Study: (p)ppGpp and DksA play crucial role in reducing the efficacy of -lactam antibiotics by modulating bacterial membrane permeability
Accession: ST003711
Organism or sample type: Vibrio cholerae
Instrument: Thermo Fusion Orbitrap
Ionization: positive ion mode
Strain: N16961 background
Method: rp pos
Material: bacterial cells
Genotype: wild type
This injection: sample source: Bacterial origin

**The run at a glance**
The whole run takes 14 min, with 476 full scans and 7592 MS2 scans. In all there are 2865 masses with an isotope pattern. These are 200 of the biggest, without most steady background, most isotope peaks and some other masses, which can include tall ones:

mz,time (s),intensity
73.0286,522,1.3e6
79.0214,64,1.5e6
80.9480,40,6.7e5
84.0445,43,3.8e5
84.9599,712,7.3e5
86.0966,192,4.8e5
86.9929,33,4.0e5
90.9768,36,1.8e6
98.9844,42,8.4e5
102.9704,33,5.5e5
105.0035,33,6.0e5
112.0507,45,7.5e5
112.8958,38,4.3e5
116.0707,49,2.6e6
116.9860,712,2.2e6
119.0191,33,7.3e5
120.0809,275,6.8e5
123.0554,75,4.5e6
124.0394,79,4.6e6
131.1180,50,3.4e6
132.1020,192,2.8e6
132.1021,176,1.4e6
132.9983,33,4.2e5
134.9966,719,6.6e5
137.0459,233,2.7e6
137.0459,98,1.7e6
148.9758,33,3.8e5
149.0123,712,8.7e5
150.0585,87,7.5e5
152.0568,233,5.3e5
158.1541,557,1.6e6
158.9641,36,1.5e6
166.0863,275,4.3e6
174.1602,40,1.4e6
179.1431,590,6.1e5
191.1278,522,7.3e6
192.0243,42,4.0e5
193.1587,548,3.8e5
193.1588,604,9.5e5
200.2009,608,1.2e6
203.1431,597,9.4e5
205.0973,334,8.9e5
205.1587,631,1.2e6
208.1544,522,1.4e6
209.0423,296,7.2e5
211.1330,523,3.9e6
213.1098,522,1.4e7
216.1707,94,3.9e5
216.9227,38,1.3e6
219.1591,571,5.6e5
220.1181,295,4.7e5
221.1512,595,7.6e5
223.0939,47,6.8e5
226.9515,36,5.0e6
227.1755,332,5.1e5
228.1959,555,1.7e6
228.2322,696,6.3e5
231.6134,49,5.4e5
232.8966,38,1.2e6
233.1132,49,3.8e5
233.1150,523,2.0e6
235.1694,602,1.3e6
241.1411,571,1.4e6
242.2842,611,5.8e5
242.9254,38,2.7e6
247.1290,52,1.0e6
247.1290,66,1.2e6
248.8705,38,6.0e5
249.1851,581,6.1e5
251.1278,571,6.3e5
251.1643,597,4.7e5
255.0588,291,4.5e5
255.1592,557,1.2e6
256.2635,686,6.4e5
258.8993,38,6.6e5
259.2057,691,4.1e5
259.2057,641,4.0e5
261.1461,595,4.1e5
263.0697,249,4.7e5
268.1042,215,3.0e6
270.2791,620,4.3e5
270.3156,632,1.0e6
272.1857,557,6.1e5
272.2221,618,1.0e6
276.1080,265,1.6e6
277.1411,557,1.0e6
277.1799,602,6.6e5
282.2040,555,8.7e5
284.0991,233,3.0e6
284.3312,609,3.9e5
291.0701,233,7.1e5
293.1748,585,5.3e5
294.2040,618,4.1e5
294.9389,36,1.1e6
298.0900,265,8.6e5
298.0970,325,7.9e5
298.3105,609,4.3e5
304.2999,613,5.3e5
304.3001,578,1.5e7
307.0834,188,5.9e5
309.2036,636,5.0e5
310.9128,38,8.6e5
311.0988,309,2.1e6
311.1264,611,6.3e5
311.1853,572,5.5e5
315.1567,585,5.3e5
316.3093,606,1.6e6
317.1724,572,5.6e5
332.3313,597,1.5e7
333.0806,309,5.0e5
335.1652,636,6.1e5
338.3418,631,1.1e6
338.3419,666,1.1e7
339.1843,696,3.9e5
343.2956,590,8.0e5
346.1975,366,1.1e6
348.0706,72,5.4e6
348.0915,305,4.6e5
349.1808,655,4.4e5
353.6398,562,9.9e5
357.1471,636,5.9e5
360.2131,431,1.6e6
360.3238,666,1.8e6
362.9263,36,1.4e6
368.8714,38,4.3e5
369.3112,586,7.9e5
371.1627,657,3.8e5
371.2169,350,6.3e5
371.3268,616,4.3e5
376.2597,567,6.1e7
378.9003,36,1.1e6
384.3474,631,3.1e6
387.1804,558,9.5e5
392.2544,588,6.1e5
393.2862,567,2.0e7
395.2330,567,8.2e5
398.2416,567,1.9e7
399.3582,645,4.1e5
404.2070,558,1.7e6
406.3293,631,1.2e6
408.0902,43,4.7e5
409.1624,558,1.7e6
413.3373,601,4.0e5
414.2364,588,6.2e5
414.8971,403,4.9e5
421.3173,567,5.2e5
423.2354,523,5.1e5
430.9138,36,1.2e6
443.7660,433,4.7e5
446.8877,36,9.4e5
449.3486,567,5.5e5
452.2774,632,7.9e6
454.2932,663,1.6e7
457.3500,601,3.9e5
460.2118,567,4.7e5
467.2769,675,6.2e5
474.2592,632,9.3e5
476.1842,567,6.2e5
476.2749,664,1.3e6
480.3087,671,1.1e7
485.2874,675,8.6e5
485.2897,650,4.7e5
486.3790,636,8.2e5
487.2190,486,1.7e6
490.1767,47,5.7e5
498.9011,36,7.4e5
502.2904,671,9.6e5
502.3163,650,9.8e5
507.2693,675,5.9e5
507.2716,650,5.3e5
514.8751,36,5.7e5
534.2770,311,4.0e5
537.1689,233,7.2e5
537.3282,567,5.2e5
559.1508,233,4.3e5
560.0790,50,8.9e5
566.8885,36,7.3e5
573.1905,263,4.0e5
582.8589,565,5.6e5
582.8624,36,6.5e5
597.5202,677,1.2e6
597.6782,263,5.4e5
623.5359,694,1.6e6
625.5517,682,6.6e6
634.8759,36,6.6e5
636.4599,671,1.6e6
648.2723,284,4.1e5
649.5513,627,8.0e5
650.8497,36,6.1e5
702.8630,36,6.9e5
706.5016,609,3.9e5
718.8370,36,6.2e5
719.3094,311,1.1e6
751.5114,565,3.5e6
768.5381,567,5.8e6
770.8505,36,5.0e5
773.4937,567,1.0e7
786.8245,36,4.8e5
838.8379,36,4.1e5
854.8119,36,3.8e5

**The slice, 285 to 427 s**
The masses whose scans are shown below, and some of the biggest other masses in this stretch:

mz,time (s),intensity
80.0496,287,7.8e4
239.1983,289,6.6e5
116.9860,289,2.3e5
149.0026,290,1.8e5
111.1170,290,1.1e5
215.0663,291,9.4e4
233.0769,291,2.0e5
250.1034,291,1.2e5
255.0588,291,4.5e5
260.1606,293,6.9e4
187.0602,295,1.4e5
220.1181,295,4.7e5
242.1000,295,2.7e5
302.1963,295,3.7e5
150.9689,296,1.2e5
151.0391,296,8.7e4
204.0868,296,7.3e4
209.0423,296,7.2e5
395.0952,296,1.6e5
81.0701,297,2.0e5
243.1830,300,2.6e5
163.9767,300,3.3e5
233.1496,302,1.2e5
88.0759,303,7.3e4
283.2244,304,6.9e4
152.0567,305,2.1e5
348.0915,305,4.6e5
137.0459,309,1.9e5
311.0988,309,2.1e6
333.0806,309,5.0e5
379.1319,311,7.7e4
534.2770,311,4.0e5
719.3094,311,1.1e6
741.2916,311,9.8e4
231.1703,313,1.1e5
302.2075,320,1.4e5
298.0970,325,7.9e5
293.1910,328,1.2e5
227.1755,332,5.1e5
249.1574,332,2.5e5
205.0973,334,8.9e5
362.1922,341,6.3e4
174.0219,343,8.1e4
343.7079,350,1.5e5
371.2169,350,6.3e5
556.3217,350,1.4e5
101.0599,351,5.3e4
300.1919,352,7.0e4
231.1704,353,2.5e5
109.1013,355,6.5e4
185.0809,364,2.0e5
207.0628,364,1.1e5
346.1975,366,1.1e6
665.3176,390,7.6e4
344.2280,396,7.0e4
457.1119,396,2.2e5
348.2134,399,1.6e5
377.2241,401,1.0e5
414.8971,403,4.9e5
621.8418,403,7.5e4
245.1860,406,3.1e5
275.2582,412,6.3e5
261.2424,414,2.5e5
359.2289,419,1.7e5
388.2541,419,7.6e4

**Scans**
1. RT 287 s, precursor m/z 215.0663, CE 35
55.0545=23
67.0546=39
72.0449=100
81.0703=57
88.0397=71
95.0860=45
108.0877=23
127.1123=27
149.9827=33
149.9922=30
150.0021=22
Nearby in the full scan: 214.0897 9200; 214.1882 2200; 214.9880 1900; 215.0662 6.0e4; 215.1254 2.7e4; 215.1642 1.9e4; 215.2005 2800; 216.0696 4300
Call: Best ion formula, uncertain: C8H11N2O5+. (p = 0.81).
Fragment ions: 95.0860 C7H11+; 88.0397 C3H6NO2+; 81.0703 C6H9+; 72.0449 C3H6NO+; 67.0546 C5H7+; 55.0545 C4H7+

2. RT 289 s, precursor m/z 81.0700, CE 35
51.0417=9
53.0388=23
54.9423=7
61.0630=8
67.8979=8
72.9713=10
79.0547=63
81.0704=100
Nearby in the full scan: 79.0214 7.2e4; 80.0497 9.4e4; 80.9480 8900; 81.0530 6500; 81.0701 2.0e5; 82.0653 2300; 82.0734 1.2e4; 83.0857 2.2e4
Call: Ion formula C6H9+; adduct and structure open. A better scan would help confirm this.

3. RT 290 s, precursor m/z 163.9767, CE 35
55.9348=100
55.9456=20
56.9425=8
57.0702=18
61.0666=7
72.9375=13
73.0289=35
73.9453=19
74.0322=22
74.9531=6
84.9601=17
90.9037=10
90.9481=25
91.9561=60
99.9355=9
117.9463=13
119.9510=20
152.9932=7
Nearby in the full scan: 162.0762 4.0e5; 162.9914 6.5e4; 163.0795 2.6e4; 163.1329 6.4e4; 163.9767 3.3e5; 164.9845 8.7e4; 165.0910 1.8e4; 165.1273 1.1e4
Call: Likely inorganic or metal-containing ion. (p = 0.80)

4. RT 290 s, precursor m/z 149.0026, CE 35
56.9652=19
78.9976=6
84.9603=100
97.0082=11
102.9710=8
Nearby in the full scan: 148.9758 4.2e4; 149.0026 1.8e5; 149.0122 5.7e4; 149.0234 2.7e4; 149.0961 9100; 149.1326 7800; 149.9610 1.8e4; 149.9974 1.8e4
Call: Likely calcium adduct ion: CaC5H5N2O+. (p = 0.70)

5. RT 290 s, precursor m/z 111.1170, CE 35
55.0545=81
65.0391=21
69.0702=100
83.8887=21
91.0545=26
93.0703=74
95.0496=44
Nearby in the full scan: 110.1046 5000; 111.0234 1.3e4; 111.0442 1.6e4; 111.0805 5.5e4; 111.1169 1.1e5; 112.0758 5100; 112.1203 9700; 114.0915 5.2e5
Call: Ion formula C8H15+; adduct and structure open.

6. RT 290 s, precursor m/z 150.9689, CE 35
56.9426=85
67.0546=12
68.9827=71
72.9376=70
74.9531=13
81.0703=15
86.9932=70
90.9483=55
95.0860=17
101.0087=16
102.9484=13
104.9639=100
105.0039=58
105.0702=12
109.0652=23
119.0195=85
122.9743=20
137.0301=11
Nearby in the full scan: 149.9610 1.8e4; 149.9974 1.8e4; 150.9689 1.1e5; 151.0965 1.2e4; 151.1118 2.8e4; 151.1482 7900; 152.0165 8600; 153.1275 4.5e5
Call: Likely iron adduct ion: FeC2H7O4+. (p = 0.97)

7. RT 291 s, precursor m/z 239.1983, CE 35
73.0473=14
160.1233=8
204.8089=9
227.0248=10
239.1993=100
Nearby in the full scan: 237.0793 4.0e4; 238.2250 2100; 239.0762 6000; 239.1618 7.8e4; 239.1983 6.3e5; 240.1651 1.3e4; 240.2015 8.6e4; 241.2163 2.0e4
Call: Likely siloxane background ion. A better scan would help confirm this. (p = 0.93)

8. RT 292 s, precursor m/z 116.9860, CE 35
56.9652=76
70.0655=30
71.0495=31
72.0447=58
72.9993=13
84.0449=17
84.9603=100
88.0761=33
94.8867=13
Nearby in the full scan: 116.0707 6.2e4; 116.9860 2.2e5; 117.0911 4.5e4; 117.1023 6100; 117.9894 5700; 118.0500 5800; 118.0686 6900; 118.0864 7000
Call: Likely inorganic or metal-containing ion. A better scan would help confirm this. (p = 0.78)

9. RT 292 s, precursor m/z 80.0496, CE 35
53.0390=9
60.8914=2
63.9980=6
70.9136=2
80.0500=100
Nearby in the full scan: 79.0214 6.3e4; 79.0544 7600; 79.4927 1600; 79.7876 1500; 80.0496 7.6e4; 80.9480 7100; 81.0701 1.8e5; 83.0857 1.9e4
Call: Ion formula C5H6N+; adduct and structure open.

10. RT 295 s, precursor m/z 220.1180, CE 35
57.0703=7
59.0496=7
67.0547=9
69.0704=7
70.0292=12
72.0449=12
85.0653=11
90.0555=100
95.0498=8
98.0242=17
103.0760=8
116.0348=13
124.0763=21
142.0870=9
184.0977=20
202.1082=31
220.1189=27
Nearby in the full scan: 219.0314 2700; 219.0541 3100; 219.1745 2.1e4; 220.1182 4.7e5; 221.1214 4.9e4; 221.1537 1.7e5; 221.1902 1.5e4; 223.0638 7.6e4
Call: C9H17NO5, seen as [M+H]+. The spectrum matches pantothenic acid, CC(C)(CO)C(O)C(=O)NCCC(=O)O (MSI level 2). Class: Organic oxygen compounds > Organooxygen compounds.
Fragment ions: 220.1189 C9H18NO5+ precursor; 202.1082 C9H16NO4+; 184.0977 C9H14NO3+; 142.0870 C7H12NO2+; 124.0763 C7H10NO+; 116.0348 C4H6NO3+; 103.0760 C5H11O2+; 98.0242 C4H4NO2+; 95.0498 C6H7O+; 90.0555 C3H8NO2+; 85.0653 C5H9O+; 72.0449 C3H6NO+; 70.0292 C3H4NO+; 69.0704 C5H9+; 67.0547 C5H7+; 59.0496 C3H7O+; 57.0703 C4H9+

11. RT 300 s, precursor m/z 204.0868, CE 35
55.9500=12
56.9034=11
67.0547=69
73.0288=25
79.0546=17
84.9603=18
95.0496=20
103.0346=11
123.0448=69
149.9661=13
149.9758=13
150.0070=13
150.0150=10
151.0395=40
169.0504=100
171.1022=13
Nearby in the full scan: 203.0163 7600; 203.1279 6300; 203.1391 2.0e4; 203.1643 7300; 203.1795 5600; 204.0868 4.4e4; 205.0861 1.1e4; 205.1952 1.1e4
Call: Ion formula C8H14NO5+; adduct and structure open. Possibly formed in the source. (p = 1.00).
Fragment ions: 169.0504 C8H9O4+; 151.0395 C8H7O3+; 123.0448 C7H7O2+; 95.0496 C6H7O+; 79.0546 C6H7+; 73.0288 C3H5O2+; 67.0547 C5H7+

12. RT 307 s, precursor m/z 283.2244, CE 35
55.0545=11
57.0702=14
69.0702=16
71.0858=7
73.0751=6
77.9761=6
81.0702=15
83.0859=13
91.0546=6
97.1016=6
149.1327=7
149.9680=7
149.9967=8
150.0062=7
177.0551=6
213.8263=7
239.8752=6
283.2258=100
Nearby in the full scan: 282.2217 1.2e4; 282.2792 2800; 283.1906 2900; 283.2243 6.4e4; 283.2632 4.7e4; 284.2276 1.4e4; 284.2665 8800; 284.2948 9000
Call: Ion C15H32NaO3+, likely [M+Na]+ of C15H32O3; structure open. (p = 0.90). Class: Organooxygen compounds. Another ion of the same compound would help confirm this.
Fragment ions: 283.2258 C15H32NaO3+ precursor; 149.1327 C11H17+; 97.1016 C7H13+; 83.0859 C6H11+; 81.0702 C6H9+; 71.0858 C5H11+; 69.0702 C5H9+; 57.0702 C4H9+; 55.0545 C4H7+

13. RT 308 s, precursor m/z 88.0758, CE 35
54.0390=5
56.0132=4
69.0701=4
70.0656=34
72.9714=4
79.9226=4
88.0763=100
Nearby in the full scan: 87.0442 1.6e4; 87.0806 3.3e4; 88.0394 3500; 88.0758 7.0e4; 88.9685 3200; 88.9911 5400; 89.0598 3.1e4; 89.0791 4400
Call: Ion C4H10NO+, likely [M+H]+ of C4H9NO; structure open. (p = 0.92).
Fragment ions: 88.0763 C4H10NO+ precursor; 70.0656 C4H8N+
Ranked candidates for C4H9NO [M+H]+: 2-(1-Aziridinyl)ethanol, OCCN1CC1: 15%; 1-aminocyclobutan-1-ol, NC1(O)CCC1: 7%; 2-aminobut-3-en-2-ol, C=CC(C)(N)O: 4%; none of these: 74%

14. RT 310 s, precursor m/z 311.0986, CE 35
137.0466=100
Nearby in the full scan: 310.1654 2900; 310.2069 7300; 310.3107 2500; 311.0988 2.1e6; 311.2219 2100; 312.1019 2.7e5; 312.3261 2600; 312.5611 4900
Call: Ion C12H15N4O6+, likely [M+H]+ of C12H14N4O6; structure open. (p = 1.00). Class: Purine nucleosides.
Fragment ions: 137.0466 C5H5N4O+
Ranked candidates for C12H14N4O6 [M+H]+: CC(=O)OCC1OC(n2cnc3c(=O)[nH]cnc32)C(O)C1O: 28%; none of these: 72%

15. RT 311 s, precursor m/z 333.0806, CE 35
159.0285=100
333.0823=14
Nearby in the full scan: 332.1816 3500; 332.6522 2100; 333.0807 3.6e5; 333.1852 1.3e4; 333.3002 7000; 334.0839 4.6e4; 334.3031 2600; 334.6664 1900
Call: Appears at about the same time as scan 14, and together they fit one molecule, C12H14N4O6, as [M+H]+ there and [M+Na]+ here. So this ion is probably C12H14N4NaO6+.
Fragment ions: 333.0823 C12H14N4NaO6+ precursor; 159.0285 C5H4N4NaO+

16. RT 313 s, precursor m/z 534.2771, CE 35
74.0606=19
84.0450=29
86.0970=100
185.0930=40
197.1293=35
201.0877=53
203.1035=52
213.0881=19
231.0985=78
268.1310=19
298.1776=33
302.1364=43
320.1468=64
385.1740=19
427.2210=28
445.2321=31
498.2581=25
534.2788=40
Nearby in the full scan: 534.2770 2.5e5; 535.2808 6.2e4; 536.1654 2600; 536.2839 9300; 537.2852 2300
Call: Ion C22H40N5O10+, likely [M+H]+ of C22H39N5O10; structure open. (p = 0.98).
Fragment ions: 534.2788 C22H40N5O10+ precursor; 498.2581 C22H36N5O8+; 445.2321 C19H33N4O8+; 427.2210 C19H31N4O7+; 385.1740 C16H25N4O7+; 320.1468 C12H22N3O7+; 302.1364 C12H20N3O6+; 298.1776 C14H24N3O4+; 268.1310 C12H18N3O4+; 231.0985 C9H15N2O5+; 213.0881 C9H13N2O4+; 203.1035 C8H15N2O4+; 201.0877 C8H13N2O4+; 197.1293 C10H17N2O2+; 185.0930 C8H13N2O3+; 86.0970 C5H12N+; 84.0450 C4H6NO+; 74.0606 C3H8NO+

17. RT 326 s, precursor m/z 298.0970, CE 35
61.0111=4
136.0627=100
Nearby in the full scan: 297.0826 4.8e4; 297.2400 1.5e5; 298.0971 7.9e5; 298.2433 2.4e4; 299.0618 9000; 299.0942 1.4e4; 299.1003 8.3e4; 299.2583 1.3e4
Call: Level 2: 5'-methylthioadenosine | C11H15N5O3S | [M+H]+ | CSCC1OC(n2cnc3c(N)ncnc32)C(O)C1O. (Nucleosides, nucleotides, and analogues > 5-deoxyribonucleosides).
Fragment ions: 136.0627 C5H6N5+ protonated adenine; 61.0111 C2H5S+

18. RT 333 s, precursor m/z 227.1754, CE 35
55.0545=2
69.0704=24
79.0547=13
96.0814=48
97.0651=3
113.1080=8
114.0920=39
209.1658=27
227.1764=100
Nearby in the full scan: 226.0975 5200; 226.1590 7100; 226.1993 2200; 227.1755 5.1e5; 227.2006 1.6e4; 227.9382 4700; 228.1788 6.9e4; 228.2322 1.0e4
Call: Ion formula C12H23N2O2+; adduct and structure open. (p = 0.99).
Fragment ions: 227.1764 C12H23N2O2+ precursor; 209.1658 C12H21N2O+; 114.0920 C6H12NO+; 113.1080 C6H13N2+; 97.0651 C6H9O+; 96.0814 C6H10N+; 79.0547 C6H7+; 69.0704 C5H9+; 55.0545 C4H7+

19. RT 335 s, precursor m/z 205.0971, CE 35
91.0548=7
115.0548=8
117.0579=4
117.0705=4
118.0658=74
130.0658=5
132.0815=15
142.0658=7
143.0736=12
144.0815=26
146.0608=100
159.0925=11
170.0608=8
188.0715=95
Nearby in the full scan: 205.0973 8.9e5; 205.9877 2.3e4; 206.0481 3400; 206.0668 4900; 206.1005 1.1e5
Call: Tryptophan, C11H12N2O2, [M+H]+, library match (level 2). SMILES NC(Cc1c[nH]c2ccccc12)C(=O)O. (Indoles and derivatives).
Fragment ions: 188.0715 C11H10NO2+; 170.0608 C11H8NO+; 159.0925 C10H11N2+ tryptophan immonium; 146.0608 C9H8NO+; 144.0815 C10H10N+; 143.0736 C10H9N+•; 142.0658 C10H8N+; 132.0815 C9H10N+; 130.0658 C9H8N+ indolylmethyl (quinolinium); 118.0658 C8H8N+; 117.0705 C9H9+; 115.0548 C9H7+; 91.0548 C7H7+

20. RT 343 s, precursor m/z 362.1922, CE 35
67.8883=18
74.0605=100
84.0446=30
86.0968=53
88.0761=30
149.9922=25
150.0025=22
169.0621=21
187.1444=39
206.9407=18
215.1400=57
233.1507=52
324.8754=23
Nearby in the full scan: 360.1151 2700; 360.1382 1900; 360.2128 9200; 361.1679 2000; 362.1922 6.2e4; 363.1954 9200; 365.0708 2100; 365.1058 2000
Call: Ion C15H28N3O7+, likely [M+H]+ of C15H27N3O7; structure open. (p = 0.94). Class: Carboxylic acids and derivatives.
Fragment ions: 233.1507 C10H21N2O4+; 215.1400 C10H19N2O3+; 187.1444 C9H19N2O2+; 169.0621 C7H9N2O3+; 88.0761 C4H10NO+; 86.0968 C5H12N+; 84.0446 C4H6NO+; 74.0605 C3H8NO+

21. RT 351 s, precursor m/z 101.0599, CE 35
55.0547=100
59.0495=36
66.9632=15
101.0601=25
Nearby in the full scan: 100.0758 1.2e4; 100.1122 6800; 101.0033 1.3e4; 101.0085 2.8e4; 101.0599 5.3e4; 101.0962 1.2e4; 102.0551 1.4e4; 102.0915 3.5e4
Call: Ion C5H9O2+, likely [M+H]+ of C5H8O2; structure open. (p = 0.77) The spectrum may be mixed.
Fragment ions: 101.0601 C5H9O2+ precursor; 59.0495 C3H7O+; 55.0547 C4H7+

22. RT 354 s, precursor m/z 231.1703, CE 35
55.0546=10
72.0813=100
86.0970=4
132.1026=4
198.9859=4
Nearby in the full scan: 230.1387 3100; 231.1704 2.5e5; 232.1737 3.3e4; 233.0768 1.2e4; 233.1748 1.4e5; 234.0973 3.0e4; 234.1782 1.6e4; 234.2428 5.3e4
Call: Ion C11H23N2O3+, likely [M+H]+ of C11H22N2O3; structure open. (p = 1.00). Class: Carboxylic acids and derivatives.
Fragment ions: 132.1026 C6H14NO2+; 86.0970 C5H12N+; 72.0813 C4H10N+; 55.0546 C4H7+
Ranked candidates for C11H22N2O3 [M+H]+: Valylleucine, CC(C)CC(NC(=O)C(N)C(C)C)C(=O)O: 8%; ValylIsoleucine, CCC(C)C(NC(=O)C(N)C(C)C)C(=O)O: 5%; none of these: 87%

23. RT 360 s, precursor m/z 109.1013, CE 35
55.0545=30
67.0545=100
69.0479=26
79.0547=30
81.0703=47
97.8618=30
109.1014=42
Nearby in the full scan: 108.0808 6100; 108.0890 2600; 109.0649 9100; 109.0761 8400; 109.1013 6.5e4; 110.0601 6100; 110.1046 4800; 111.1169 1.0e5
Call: Ion formula C8H13+; adduct and structure open. Possibly formed in the source. (p = 1.00).
Fragment ions: 109.1014 C8H13+ precursor; 81.0703 C6H9+; 79.0547 C6H7+; 67.0545 C5H7+; 55.0545 C4H7+

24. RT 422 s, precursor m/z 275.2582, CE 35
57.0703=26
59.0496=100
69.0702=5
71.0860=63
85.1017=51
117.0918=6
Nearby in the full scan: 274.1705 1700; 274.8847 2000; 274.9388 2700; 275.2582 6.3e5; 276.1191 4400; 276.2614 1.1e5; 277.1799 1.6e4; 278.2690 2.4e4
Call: Ion C16H35O3+, likely [M+H]+ of C16H34O3; structure open. (p = 0.99).
Fragment ions: 117.0918 C6H13O2+; 85.1017 C6H13+; 71.0860 C5H11+; 69.0702 C5H9+; 59.0496 C3H7O+; 57.0703 C4H9+
Ranked candidates for C16H34O3 [M+H]+: 1-(1-decoxypropan-2-yloxy)propan-2-ol, CCCCCCCCCCOCC(C)OCC(C)O: 11%; CC(C)CCCC(C)CCOCC(C)OCC(C)O (in silico): 8%; none of these: 81%

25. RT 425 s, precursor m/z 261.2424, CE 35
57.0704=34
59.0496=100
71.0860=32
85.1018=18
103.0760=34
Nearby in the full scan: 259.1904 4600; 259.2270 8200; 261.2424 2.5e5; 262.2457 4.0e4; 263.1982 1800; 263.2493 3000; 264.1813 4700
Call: Ion C15H33O3+, likely [M+H]+ of C15H32O3; structure open. (p = 0.97). Class: Organooxygen compounds.
Fragment ions: 103.0760 C5H11O2+; 85.1018 C6H13+; 71.0860 C5H11+; 59.0496 C3H7O+; 57.0704 C4H9+
Ranked candidates for C15H32O3 [M+H]+: 1-[2-(2-methoxyethoxy)ethoxy]decane, CCCCCCCCCCOCCOCCOC: 45%; none of these: 55%

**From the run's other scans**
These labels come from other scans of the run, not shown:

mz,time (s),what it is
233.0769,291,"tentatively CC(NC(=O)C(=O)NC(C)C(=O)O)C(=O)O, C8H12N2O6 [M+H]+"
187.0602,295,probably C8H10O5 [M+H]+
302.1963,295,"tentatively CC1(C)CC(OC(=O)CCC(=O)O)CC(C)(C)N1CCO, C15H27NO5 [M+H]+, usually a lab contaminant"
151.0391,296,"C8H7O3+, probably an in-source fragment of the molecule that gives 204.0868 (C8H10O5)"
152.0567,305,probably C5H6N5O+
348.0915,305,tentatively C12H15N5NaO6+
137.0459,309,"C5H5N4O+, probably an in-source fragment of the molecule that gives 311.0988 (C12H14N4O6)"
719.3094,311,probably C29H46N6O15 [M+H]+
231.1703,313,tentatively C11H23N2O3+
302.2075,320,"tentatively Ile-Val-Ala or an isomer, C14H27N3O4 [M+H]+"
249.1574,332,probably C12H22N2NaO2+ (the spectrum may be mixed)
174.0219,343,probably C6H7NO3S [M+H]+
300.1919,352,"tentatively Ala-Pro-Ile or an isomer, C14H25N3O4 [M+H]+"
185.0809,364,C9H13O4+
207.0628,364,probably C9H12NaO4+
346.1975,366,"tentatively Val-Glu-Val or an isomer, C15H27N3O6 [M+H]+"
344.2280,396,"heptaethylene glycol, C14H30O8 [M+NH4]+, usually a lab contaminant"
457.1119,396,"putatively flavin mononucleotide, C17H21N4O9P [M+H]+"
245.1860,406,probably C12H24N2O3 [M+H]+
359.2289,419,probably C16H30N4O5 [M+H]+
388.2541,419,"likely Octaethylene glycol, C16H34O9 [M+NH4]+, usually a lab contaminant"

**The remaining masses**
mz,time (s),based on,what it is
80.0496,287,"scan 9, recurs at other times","probably C5H6N+ (perhaps background, or a peak's tail)"
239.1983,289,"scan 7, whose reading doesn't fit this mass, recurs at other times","unassigned (perhaps background, or a peak's tail)"
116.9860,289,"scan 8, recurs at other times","probably an inorganic or metal-containing ion (perhaps background, or a peak's tail)"
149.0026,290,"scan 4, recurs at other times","probably a calcium adduct ion (perhaps background, or a peak's tail)"
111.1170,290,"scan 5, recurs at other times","probably C8H15+ (perhaps background, or a peak's tail)"
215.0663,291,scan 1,tentatively C8H11N2O5+
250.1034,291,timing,probably [M+NH4]+ of the molecule that gives 233.0769 (tentatively CC(NC(=O)C(=O)NC(C)C(=O)O)C(=O)O)
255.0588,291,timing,probably [M+Na]+ of the molecule that gives 233.0769 (tentatively CC(NC(=O)C(=O)NC(C)C(=O)O)C(=O)O)
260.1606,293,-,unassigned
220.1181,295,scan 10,"putatively pantothenic acid, C9H17NO5 [M+H]+"
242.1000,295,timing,probably [M+Na]+ of the molecule that gives 220.1181 (putatively pantothenic acid)
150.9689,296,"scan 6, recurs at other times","probably an iron adduct ion (perhaps background, or a peak's tail)"
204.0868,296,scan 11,"C8H14NO5+, which with 209.0423, 395.0952 and 151.0391 fits [M+NH4]+ of C8H10O5"
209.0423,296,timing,probably [M+Na]+ of the molecule that gives 204.0868 (C8H10O5)
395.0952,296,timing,probably [2M+Na]+ of the molecule that gives 204.0868 (C8H10O5)
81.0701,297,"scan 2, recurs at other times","probably C6H9+ (perhaps background, or a peak's tail)"
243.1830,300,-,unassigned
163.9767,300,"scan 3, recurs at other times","probably an inorganic or metal-containing ion (perhaps background, or a peak's tail)"
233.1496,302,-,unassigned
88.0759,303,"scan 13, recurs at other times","probably C4H9NO [M+H]+ (perhaps background, or a peak's tail)"
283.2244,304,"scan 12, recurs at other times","probably C15H32O3 [M+Na]+ (perhaps background, or a peak's tail)"
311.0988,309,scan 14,probably C12H14N4O6 [M+H]+
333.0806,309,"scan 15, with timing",probably [M+Na]+ of the molecule that gives 311.0988 (C12H14N4O6)
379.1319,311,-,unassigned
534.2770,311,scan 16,probably C22H39N5O10 [M+H]+
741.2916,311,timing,probably [M+Na]+ of the molecule that gives 719.3094 (C29H46N6O15)
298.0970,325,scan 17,"putatively 5'-methylthioadenosine, C11H15N5O3S [M+H]+"
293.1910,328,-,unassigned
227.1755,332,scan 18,C12H23N2O2+
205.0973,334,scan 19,"putatively Tryptophan, C11H12N2O2 [M+H]+"
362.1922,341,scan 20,probably C15H27N3O7 [M+H]+
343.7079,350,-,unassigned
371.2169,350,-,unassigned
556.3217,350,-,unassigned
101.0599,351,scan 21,probably C5H8O2 [M+H]+ (the spectrum may be mixed)
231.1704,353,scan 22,probably C11H22N2O3 [M+H]+
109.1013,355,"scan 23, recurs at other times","C8H13+ (perhaps background, or a peak's tail)"
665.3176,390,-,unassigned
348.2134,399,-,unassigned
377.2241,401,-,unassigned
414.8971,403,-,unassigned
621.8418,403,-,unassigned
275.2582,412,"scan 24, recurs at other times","probably C16H34O3 [M+H]+ (perhaps background, or a peak's tail)"
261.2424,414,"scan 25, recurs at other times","probably C15H32O3 [M+H]+ (perhaps background, or a peak's tail)"

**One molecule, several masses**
- At 291 s, 3 masses probably come from one molecule, tentatively CC(NC(=O)C(=O)NC(C)C(=O)O)C(=O)O (C8H12N2O6): 233.0769 [M+H]+, 255.0588 [M+Na]+ and 250.1034 [M+NH4]+.
- At 295 s, 2 masses probably come from one molecule, putatively pantothenic acid (C9H17NO5): 220.1181 [M+H]+ and 242.1000 [M+Na]+.
- At 296 s, 4 masses probably come from one molecule, C8H10O5: 204.0868 [M+NH4]+, 209.0423 [M+Na]+, 395.0952 [2M+Na]+ and 151.0391 fragment.
- At 309 s, 3 masses probably come from one molecule, C12H14N4O6: 311.0988 [M+H]+, 333.0806 [M+Na]+ and 137.0459 fragment.
- At 311 s, 2 masses probably come from one molecule, C29H46N6O15: 719.3094 [M+H]+ and 741.2916 [M+Na]+.